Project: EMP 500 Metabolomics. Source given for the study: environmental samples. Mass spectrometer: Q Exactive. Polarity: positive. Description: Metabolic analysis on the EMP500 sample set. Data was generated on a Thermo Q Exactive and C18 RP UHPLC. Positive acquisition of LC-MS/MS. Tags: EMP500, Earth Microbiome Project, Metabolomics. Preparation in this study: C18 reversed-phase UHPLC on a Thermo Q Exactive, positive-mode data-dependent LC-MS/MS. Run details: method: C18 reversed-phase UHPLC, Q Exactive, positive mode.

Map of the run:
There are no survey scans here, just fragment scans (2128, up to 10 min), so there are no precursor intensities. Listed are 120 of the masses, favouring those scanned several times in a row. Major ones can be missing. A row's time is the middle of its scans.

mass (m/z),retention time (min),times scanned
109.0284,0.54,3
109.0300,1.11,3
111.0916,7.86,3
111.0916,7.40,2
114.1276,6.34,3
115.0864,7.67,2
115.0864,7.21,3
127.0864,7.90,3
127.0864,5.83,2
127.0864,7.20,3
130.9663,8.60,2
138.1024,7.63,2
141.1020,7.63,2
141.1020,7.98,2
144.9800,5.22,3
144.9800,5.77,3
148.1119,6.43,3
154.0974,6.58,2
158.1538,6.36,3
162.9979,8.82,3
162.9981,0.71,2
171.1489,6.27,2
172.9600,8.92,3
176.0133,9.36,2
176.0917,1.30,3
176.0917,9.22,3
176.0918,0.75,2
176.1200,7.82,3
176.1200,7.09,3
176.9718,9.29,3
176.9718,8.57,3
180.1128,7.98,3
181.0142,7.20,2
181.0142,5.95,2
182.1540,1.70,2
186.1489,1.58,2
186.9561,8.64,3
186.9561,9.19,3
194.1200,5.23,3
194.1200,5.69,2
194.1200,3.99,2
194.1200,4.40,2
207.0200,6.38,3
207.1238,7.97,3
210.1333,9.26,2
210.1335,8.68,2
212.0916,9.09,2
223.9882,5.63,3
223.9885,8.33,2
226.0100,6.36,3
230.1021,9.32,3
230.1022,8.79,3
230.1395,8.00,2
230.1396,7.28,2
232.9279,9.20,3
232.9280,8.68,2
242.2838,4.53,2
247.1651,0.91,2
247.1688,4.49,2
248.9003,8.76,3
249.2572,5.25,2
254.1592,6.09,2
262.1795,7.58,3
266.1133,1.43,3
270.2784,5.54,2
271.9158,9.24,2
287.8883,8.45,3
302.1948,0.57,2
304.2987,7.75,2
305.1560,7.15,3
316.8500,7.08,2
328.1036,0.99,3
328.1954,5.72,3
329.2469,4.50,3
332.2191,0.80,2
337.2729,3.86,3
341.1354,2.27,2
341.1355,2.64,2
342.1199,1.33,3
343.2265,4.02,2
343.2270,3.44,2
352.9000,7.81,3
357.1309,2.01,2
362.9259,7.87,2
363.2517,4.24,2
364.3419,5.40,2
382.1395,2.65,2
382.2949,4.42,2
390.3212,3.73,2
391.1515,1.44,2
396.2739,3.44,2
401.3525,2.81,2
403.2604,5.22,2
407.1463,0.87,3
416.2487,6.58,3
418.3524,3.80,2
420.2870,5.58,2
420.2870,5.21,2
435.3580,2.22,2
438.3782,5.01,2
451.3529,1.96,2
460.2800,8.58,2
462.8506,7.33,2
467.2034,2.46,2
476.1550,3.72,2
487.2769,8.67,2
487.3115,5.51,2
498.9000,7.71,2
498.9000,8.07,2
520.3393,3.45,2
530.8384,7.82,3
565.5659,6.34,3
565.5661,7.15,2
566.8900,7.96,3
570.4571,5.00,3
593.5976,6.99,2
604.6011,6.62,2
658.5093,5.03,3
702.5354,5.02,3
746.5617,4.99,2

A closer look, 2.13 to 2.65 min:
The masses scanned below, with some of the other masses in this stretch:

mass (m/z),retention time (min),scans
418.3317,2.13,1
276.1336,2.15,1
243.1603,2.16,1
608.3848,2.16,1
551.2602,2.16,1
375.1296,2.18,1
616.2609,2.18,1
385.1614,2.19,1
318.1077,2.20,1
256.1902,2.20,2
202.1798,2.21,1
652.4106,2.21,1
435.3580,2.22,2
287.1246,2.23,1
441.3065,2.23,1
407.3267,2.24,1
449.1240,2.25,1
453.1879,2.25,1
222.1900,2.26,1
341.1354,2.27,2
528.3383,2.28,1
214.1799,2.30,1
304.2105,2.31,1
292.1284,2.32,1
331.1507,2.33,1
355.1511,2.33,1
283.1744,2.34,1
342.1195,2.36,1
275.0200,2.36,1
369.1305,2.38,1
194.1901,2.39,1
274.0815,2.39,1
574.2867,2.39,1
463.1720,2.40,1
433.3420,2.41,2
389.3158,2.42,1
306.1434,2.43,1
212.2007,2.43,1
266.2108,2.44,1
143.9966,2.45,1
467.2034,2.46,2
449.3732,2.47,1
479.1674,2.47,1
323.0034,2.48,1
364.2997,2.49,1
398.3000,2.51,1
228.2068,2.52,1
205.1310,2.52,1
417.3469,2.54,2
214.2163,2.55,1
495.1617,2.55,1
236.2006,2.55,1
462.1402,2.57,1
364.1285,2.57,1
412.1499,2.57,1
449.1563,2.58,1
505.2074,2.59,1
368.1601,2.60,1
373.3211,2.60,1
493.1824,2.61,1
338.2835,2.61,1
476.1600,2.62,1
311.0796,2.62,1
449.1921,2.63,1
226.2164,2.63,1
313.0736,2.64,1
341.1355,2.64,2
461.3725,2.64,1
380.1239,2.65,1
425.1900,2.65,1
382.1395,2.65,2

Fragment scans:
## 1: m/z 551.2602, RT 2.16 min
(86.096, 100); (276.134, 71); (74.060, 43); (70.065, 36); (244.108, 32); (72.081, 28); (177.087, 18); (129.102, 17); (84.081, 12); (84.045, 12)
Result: Possibly a dimer of the ion at 276.134. Fragments with one fitting formula: 129.102 C6H13N2O+, 86.096 C5H12N+, 84.081 C5H10N+, 84.045 C4H6NO+, 74.060 C3H8NO+, 72.081 C4H10N+, 70.065 C4H8N+.

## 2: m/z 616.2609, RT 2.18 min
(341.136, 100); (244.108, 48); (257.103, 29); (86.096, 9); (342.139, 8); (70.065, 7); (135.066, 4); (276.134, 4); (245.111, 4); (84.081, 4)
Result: Fragments with one fitting formula: 86.096 C5H12N+, 70.065 C4H8N+.

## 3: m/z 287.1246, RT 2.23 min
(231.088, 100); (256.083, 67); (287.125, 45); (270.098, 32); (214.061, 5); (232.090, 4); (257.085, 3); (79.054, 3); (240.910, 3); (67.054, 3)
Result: Tentative composition C13H15N6O2+.
Assigned peaks:
287.125 precursor
270.098 C13H12N5O2+ (NH3 lost)
256.083 C12H10N5O2+ (CH5N lost)
231.088 C11H11N4O2+ (C2H4N2 lost)
214.061 C11H8N3O2+ (C2H7N3 lost)

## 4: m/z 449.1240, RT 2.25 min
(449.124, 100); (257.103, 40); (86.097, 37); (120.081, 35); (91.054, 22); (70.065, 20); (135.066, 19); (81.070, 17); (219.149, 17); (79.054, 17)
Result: Fragments with one fitting formula: 120.081 C8H10N+, 91.054 C7H7+, 86.097 C5H12N+, 81.070 C6H9+, 79.054 C6H7+, 70.065 C4H8N+.

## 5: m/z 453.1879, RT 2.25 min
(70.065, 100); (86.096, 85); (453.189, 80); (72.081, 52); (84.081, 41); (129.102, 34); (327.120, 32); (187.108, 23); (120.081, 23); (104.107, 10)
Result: Candidate ion formulas, none certain: C22H25N6O5+ 0.08. Fragments with one fitting formula: 129.102 C6H13N2O+, 120.081 C8H10N+, 104.107 C5H14NO+, 86.096 C5H12N+, 84.081 C5H10N+, 72.081 C4H10N+, 70.065 C4H8N+.

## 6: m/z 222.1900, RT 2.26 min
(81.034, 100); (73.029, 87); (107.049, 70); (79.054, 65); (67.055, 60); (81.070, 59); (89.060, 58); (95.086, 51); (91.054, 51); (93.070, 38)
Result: Unassigned.

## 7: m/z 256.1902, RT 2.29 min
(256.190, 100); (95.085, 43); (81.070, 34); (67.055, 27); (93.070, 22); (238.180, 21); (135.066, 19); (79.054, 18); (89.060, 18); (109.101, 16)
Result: Composition C14H26NO3+; not identified further.
Assigned peaks:
256.190 precursor
238.180 C14H24NO2+ (H2O lost)
109.101 C8H13+
95.085 C7H11+
93.070 C7H9+
81.070 C6H9+
79.054 C6H7+
67.055 C5H7+

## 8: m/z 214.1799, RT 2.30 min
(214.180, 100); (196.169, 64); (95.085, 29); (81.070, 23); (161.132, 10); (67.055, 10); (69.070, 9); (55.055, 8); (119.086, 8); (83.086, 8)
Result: Ion C12H24NO2+, likely [M+H]+ of C12H23NO2; structure open.
Assigned peaks:
214.180 precursor
196.169 C12H22NO+ (H2O lost)
161.132 C12H17+ (2 H2O + NH3 lost)
119.086 C9H11+
95.085 C7H11+
83.086 C6H11+
81.070 C6H9+
69.070 C5H9+
67.055 C5H7+
55.055 C4H7+

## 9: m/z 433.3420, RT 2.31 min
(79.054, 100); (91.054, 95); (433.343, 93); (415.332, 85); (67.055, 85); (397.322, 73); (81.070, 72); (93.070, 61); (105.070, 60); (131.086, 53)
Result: Composition C26H45N2O3+; not identified further.
Assigned peaks:
433.343 precursor
415.332 C26H43N2O2+ (H2O lost)
397.322 C26H41N2O+ (2 H2O lost)
131.086 C10H11+
105.070 C8H9+
93.070 C7H9+
91.054 C7H7+
81.070 C6H9+
79.054 C6H7+
67.055 C5H7+

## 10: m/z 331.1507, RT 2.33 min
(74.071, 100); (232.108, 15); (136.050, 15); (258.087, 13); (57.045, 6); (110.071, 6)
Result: Ion C15H19N6O3+, likely [M+H]+ of C15H18N6O3; structure open.
Assigned peaks:
258.087 C13H12N3O3+ (C2H7N3 lost)
232.108 C12H14N3O2+ (C3H5N3O lost)
136.050 C6H6N3O+
110.071 C5H8N3+
57.045 C2H5N2+
Chance of each structure for C15H18N6O3 [M+H]+:
CNC(N)=NC(=O)Nc1nc(Cc2ccc3c(c2)OCO3)cn1C 0.50
CN(C(=N)N)C(=O)Nc1nc(Cc2ccc3c(c2)OCO3)cn1C (in silico) 0.06
other 0.44

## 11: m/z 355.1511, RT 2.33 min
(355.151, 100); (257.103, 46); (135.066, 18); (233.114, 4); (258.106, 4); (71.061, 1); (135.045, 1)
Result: Tentative composition C19H24NaO5+. This ion alone may not settle the call.

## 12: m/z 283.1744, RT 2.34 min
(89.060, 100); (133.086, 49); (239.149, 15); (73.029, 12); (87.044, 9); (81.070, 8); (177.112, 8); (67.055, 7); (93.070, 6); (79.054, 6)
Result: Formula C12H26O7, ion [M+H]+. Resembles Hexaethylene glycol (OCCOCCOCCOCCOCCOCCO) but not peak for peak; possibly an isomer. (Organic oxygen compounds > Organooxygen compounds).
Assigned peaks:
239.149 C10H23O6+ (C2H4O lost)
177.112 C8H17O4+
133.086 C6H13O3+
89.060 C4H9O2+
87.044 C4H7O2+

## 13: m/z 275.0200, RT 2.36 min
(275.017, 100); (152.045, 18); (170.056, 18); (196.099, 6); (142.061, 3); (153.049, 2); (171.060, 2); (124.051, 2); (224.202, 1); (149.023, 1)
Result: Fragments with one fitting formula: 124.051 C5H6N3O+.

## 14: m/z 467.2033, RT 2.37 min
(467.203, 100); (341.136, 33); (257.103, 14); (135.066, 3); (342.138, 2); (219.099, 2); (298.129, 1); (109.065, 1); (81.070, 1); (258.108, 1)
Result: Candidate ion formulas, none certain: C23H27N6O5+ 0.11. Fragments with one fitting formula: 135.066 C6H7N4+.

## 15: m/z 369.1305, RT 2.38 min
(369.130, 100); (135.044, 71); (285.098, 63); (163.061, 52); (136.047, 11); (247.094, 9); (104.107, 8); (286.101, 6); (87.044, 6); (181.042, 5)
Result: Fragments with one fitting formula: 104.107 C5H14NO+, 87.044 C4H7O2+.

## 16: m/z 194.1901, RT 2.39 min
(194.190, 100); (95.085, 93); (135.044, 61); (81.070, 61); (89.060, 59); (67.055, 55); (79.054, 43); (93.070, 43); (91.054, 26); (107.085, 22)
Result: Composition C13H24N+; not identified further.
Assigned peaks:
194.190 precursor
107.085 C8H11+ (C5H13N lost)
95.085 C7H11+ (C6H13N lost)
93.070 C7H9+
91.054 C7H7+
81.070 C6H9+
79.054 C6H7+
67.055 C5H7+

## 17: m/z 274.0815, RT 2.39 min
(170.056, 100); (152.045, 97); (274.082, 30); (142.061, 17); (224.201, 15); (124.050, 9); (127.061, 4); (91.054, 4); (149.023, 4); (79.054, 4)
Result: Ion C13H12N3O4+, likely [M+H]+ of C13H11N3O4; structure open. Class: Benzodioxoles.
Assigned peaks:
274.082 precursor
170.056 C6H8N3O3+
152.045 C6H6N3O2+
142.061 C5H8N3O2+
124.050 C5H6N3O+

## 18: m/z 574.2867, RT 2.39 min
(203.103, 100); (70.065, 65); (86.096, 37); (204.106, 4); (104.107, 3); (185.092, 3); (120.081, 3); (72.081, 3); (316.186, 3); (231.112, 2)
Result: Fragments with one fitting formula: 86.096 C5H12N+, 70.065 C4H8N+.

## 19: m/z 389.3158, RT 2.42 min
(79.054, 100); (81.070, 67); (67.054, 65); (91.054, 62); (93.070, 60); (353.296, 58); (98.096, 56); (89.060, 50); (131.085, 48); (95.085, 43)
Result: Ion C24H41N2O2+, likely [M+H]+ of C24H40N2O2; structure open.
Assigned peaks:
353.296 C24H37N2+ (2 H2O lost)
131.085 C10H11+
98.096 C6H12N+
95.085 C7H11+
93.070 C7H9+
91.054 C7H7+
81.070 C6H9+
79.054 C6H7+
67.054 C5H7+

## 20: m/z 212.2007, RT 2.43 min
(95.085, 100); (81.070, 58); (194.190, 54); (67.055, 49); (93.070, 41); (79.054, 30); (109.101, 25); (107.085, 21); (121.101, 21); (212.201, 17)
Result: Ion C13H26NO+, likely [M+H]+ of C13H25NO; structure open.
Assigned peaks:
212.201 precursor
194.190 C13H24N+ (H2O lost)
109.101 C8H13+
107.085 C8H11+
95.085 C7H11+
93.070 C7H9+
81.070 C6H9+
79.054 C6H7+
67.055 C5H7+

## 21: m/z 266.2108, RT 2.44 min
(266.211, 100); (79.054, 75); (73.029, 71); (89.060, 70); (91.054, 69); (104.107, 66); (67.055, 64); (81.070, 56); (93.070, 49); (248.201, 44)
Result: Lipid: NAE 14:3 (C16H27NO2, [M+H]+).
Assigned peaks:
266.211 precursor
248.201 C16H26NO+ (H2O lost)
93.070 C7H9+
91.054 C7H7+
81.070 C6H9+
79.054 C6H7+
73.029 C3H5O2+
67.055 C5H7+

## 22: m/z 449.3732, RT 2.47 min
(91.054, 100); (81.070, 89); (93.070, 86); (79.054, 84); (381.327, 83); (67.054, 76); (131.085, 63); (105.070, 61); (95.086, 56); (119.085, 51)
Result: Formula C27H48N2O3 ([M+H]+), rings plus double bonds: 5. No structure assigned.
Assigned peaks:
381.327 C26H41N2+
131.085 C10H11+
119.085 C9H11+
105.070 C8H9+
95.086 C7H11+
93.070 C7H9+
91.054 C7H7+
81.070 C6H9+
79.054 C6H7+
67.054 C5H7+

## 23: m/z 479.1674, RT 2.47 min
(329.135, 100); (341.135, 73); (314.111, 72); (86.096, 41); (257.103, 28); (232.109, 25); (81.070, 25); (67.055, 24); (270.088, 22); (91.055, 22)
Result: Fragments with one fitting formula: 91.055 C7H7+, 86.096 C5H12N+, 81.070 C6H9+, 67.055 C5H7+.

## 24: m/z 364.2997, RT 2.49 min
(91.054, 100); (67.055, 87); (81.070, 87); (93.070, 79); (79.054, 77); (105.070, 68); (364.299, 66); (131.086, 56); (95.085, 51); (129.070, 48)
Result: Candidate ion formulas, none certain: C26H38N+ 0.89. Under C26H38N+: fragments: 131.086 C10H11+, 129.070 C10H9+, 105.070 C8H9+, 95.085 C7H11+, 93.070 C7H9+, 91.054 C7H7+, 81.070 C6H9+, 79.054 C6H7+, 67.055 C5H7+.

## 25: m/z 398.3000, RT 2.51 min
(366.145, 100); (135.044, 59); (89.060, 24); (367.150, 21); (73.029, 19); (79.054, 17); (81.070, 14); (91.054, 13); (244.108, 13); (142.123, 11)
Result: Fragments with one fitting formula: 142.123 C8H16NO+, 91.054 C7H7+, 89.060 C4H9O2+, 81.070 C6H9+, 79.054 C6H7+, 73.029 C3H5O2+.

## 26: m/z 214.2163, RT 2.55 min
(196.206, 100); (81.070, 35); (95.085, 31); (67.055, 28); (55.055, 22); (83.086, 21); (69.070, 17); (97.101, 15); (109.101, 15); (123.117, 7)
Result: Ion C13H28NO+, likely [M+H]+ of C13H27NO; structure open.
Assigned peaks:
196.206 C13H26N+ (H2O lost)
109.101 C8H13+
97.101 C7H13+
95.085 C7H11+
83.086 C6H11+
81.070 C6H9+
69.070 C5H9+
67.055 C5H7+
55.055 C4H7+

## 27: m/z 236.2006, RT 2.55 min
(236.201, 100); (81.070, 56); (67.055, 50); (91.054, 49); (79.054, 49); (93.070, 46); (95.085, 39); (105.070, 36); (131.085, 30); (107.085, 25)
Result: Composition C15H26NO+; not identified further.
Assigned peaks:
236.201 precursor
107.085 C8H11+
105.070 C8H9+
95.085 C7H11+
93.070 C7H9+
91.054 C7H7+
81.070 C6H9+
79.054 C6H7+
67.055 C5H7+

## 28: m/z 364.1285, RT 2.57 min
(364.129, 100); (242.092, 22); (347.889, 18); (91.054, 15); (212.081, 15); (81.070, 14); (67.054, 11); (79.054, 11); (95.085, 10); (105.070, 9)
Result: Composition C20H18N3O4+; not identified further. This ion alone may not settle the call.
Assigned peaks:
364.129 precursor
242.092 C13H12N3O2+
212.081 C12H10N3O+
105.070 C8H9+
95.085 C7H11+
91.054 C7H7+
81.070 C6H9+
79.054 C6H7+
67.054 C5H7+

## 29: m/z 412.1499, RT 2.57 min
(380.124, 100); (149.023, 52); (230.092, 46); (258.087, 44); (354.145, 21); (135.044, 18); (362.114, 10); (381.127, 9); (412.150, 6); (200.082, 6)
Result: Formula only (level 4): C21H21N3O6, [M+H]+.
Assigned peaks:
412.150 precursor
380.124 C20H18N3O5+ (CH4O lost)
362.114 C20H16N3O4+
354.145 C19H20N3O4+ (C2H2O2 lost)
258.087 C13H12N3O3+
230.092 C12H12N3O2+
200.082 C11H10N3O+
149.023 C8H5O3+
135.044 C8H7O2+

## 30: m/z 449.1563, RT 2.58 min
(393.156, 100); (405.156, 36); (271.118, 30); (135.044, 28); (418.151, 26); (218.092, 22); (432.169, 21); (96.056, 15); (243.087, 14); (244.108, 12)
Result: Ion C22H21N6O5+, likely [M+H]+ of C22H20N6O5; structure open. This scan alone may not settle the call.
Assigned peaks:
393.156 C21H21N4O4+ (CN2O lost)
271.118 C14H15N4O2+
244.108 C13H14N3O2+
243.087 C12H11N4O2+
218.092 C11H12N3O2+
135.044 C8H7O2+
96.056 C4H6N3+

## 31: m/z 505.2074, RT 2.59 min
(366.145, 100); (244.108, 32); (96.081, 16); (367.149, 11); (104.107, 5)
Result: Fragments with one fitting formula: 104.107 C5H14NO+, 96.081 C6H10N+.

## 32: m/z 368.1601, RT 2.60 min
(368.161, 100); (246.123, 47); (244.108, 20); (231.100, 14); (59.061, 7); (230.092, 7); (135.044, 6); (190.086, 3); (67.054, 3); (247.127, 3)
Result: Ion C20H22N3O4+, likely [M+H]+ of C20H21N3O4; structure open. Class: Benzodioxoles.
Assigned peaks:
368.161 precursor
246.123 C13H16N3O2+
244.108 C13H14N3O2+
231.100 C12H13N3O2+•
230.092 C12H12N3O2+
190.086 C11H12NO2+
135.044 C8H7O2+
67.054 C5H7+
59.061 C2H7N2+

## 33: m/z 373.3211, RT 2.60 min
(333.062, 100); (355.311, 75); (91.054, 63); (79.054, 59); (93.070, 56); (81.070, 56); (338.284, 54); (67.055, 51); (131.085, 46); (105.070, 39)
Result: Ion C24H41N2O+, likely [M+H]+ of C24H40N2O; structure open.
Assigned peaks:
355.311 C24H39N2+ (H2O lost)
338.284 C24H36N+ (H2O + NH3 lost)
131.085 C10H11+
105.070 C8H9+
93.070 C7H9+
91.054 C7H7+
81.070 C6H9+
79.054 C6H7+
67.055 C5H7+

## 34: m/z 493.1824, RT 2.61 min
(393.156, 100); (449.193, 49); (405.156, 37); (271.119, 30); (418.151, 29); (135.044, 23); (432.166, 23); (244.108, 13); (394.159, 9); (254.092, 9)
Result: Losses from the precursor: CO2 to 449.193, C2H5NO2 to 418.151.

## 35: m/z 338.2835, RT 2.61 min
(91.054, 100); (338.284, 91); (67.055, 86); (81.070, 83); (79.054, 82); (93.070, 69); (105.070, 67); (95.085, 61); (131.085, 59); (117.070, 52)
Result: Candidate ion formulas, none certain: C24H36N+ 0.89. Under C24H36N+: assigned ions: 131.085 C10H11+, 117.070 C9H9+, 105.070 C8H9+, 95.085 C7H11+, 93.070 C7H9+, 91.054 C7H7+, 81.070 C6H9+, 79.054 C6H7+, 67.055 C5H7+.

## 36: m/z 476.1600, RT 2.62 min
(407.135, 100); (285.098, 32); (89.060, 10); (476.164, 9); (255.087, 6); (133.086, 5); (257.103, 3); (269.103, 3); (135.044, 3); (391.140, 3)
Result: Fragments with one fitting formula: 133.086 C6H13O3+, 89.060 C4H9O2+.

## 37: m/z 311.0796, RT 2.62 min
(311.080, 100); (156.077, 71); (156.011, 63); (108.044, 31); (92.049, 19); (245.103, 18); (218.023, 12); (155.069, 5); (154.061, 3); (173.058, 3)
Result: [M+H]+ of Sulfadimethoxine (C12H14N4O4S); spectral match. COc1cc(NS(=O)(=O)c2ccc(N)cc2)nc(OC)n1 The isomer Sulfadoxine (COc1ncnc(NS(=O)(=O)c2ccc(N)cc2)c1OC) fits about as well. Belongs to Benzenoids / Benzene and substituted derivatives.
Assigned peaks:
311.080 precursor
245.103 C12H13N4O2+ (H2O2S lost)
218.023 C6H8N3O4S+ (C6H7N lost)
156.077 C6H10N3O2+
156.011 C6H6NO2S+
154.061 C6H8N3O2+
108.044 C6H6NO+
92.049 C6H6N+

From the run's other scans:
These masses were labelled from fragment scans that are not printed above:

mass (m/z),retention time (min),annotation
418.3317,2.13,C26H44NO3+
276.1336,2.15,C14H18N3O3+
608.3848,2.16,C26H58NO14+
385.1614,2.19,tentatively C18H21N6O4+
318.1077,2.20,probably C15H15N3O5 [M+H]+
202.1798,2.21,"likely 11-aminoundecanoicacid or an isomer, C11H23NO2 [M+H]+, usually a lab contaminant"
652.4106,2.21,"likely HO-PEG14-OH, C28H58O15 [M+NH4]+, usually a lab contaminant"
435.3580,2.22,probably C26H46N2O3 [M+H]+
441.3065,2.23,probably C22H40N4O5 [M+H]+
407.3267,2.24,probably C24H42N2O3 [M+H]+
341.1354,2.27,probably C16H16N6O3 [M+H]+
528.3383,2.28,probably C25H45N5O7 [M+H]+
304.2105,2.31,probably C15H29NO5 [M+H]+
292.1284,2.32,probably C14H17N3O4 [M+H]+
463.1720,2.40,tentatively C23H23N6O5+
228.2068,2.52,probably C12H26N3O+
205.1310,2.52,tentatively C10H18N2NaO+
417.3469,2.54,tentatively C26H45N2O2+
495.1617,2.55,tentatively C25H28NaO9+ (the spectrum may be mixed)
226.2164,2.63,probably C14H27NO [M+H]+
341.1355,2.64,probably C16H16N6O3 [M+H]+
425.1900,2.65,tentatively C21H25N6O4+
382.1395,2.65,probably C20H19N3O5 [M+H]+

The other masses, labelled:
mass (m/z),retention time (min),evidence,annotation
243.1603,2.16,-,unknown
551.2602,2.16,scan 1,unknown
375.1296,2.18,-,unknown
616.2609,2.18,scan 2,unknown
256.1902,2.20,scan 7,C14H26NO3+
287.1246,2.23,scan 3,tentatively C13H15N6O2+
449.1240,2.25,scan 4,unknown
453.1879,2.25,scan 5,unknown
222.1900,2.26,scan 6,unknown
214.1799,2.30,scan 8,probably C12H23NO2 [M+H]+
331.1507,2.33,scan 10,probably C15H18N6O3 [M+H]+
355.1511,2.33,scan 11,tentatively C19H24NaO5+
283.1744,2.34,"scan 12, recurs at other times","tentatively Hexaethylene glycol or an isomer, C12H26O7 [M+H]+, usually a lab contaminant (perhaps background, or a peak's tail)"
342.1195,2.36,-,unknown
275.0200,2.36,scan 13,unknown
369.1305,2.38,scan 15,unknown
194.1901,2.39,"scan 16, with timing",probably [M+H-H2O]+ of the molecule that gives 212.2007 (C13H25NO)
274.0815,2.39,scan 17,probably C13H11N3O4 [M+H]+
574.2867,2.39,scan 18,unknown
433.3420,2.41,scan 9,C26H45N2O3+
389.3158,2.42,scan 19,probably C24H40N2O2 [M+H]+
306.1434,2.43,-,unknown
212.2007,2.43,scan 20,probably C13H25NO [M+H]+
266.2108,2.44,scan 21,"NAE 14:3, C16H27NO2 [M+H]+"
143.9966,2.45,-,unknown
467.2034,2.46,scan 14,unknown
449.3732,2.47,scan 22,probably C27H48N2O3 [M+H]+
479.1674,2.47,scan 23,unknown
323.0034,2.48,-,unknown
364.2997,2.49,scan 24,unknown
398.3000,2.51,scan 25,unknown
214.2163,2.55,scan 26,probably C13H27NO [M+H]+
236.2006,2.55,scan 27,C15H26NO+
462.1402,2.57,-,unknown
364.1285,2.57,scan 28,probably C20H18N3O4+
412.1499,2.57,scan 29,probably C21H21N3O6 [M+H]+
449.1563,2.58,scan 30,probably C22H20N6O5 [M+H]+
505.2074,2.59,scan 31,unknown
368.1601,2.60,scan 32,probably C20H21N3O4 [M+H]+
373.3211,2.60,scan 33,probably C24H40N2O [M+H]+
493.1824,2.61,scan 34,unknown
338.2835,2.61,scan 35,unknown
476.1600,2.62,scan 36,unknown
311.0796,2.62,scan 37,"putatively Sulfadimethoxine or an isomer, C12H14N4O4S [M+H]+, often an added standard"
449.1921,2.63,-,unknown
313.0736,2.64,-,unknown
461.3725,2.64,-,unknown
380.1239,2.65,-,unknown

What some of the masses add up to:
- At 2.43 min, 2 masses probably come from one molecule, C13H25NO: 212.2007 [M+H]+ and 194.1901 [M+H-H2O]+.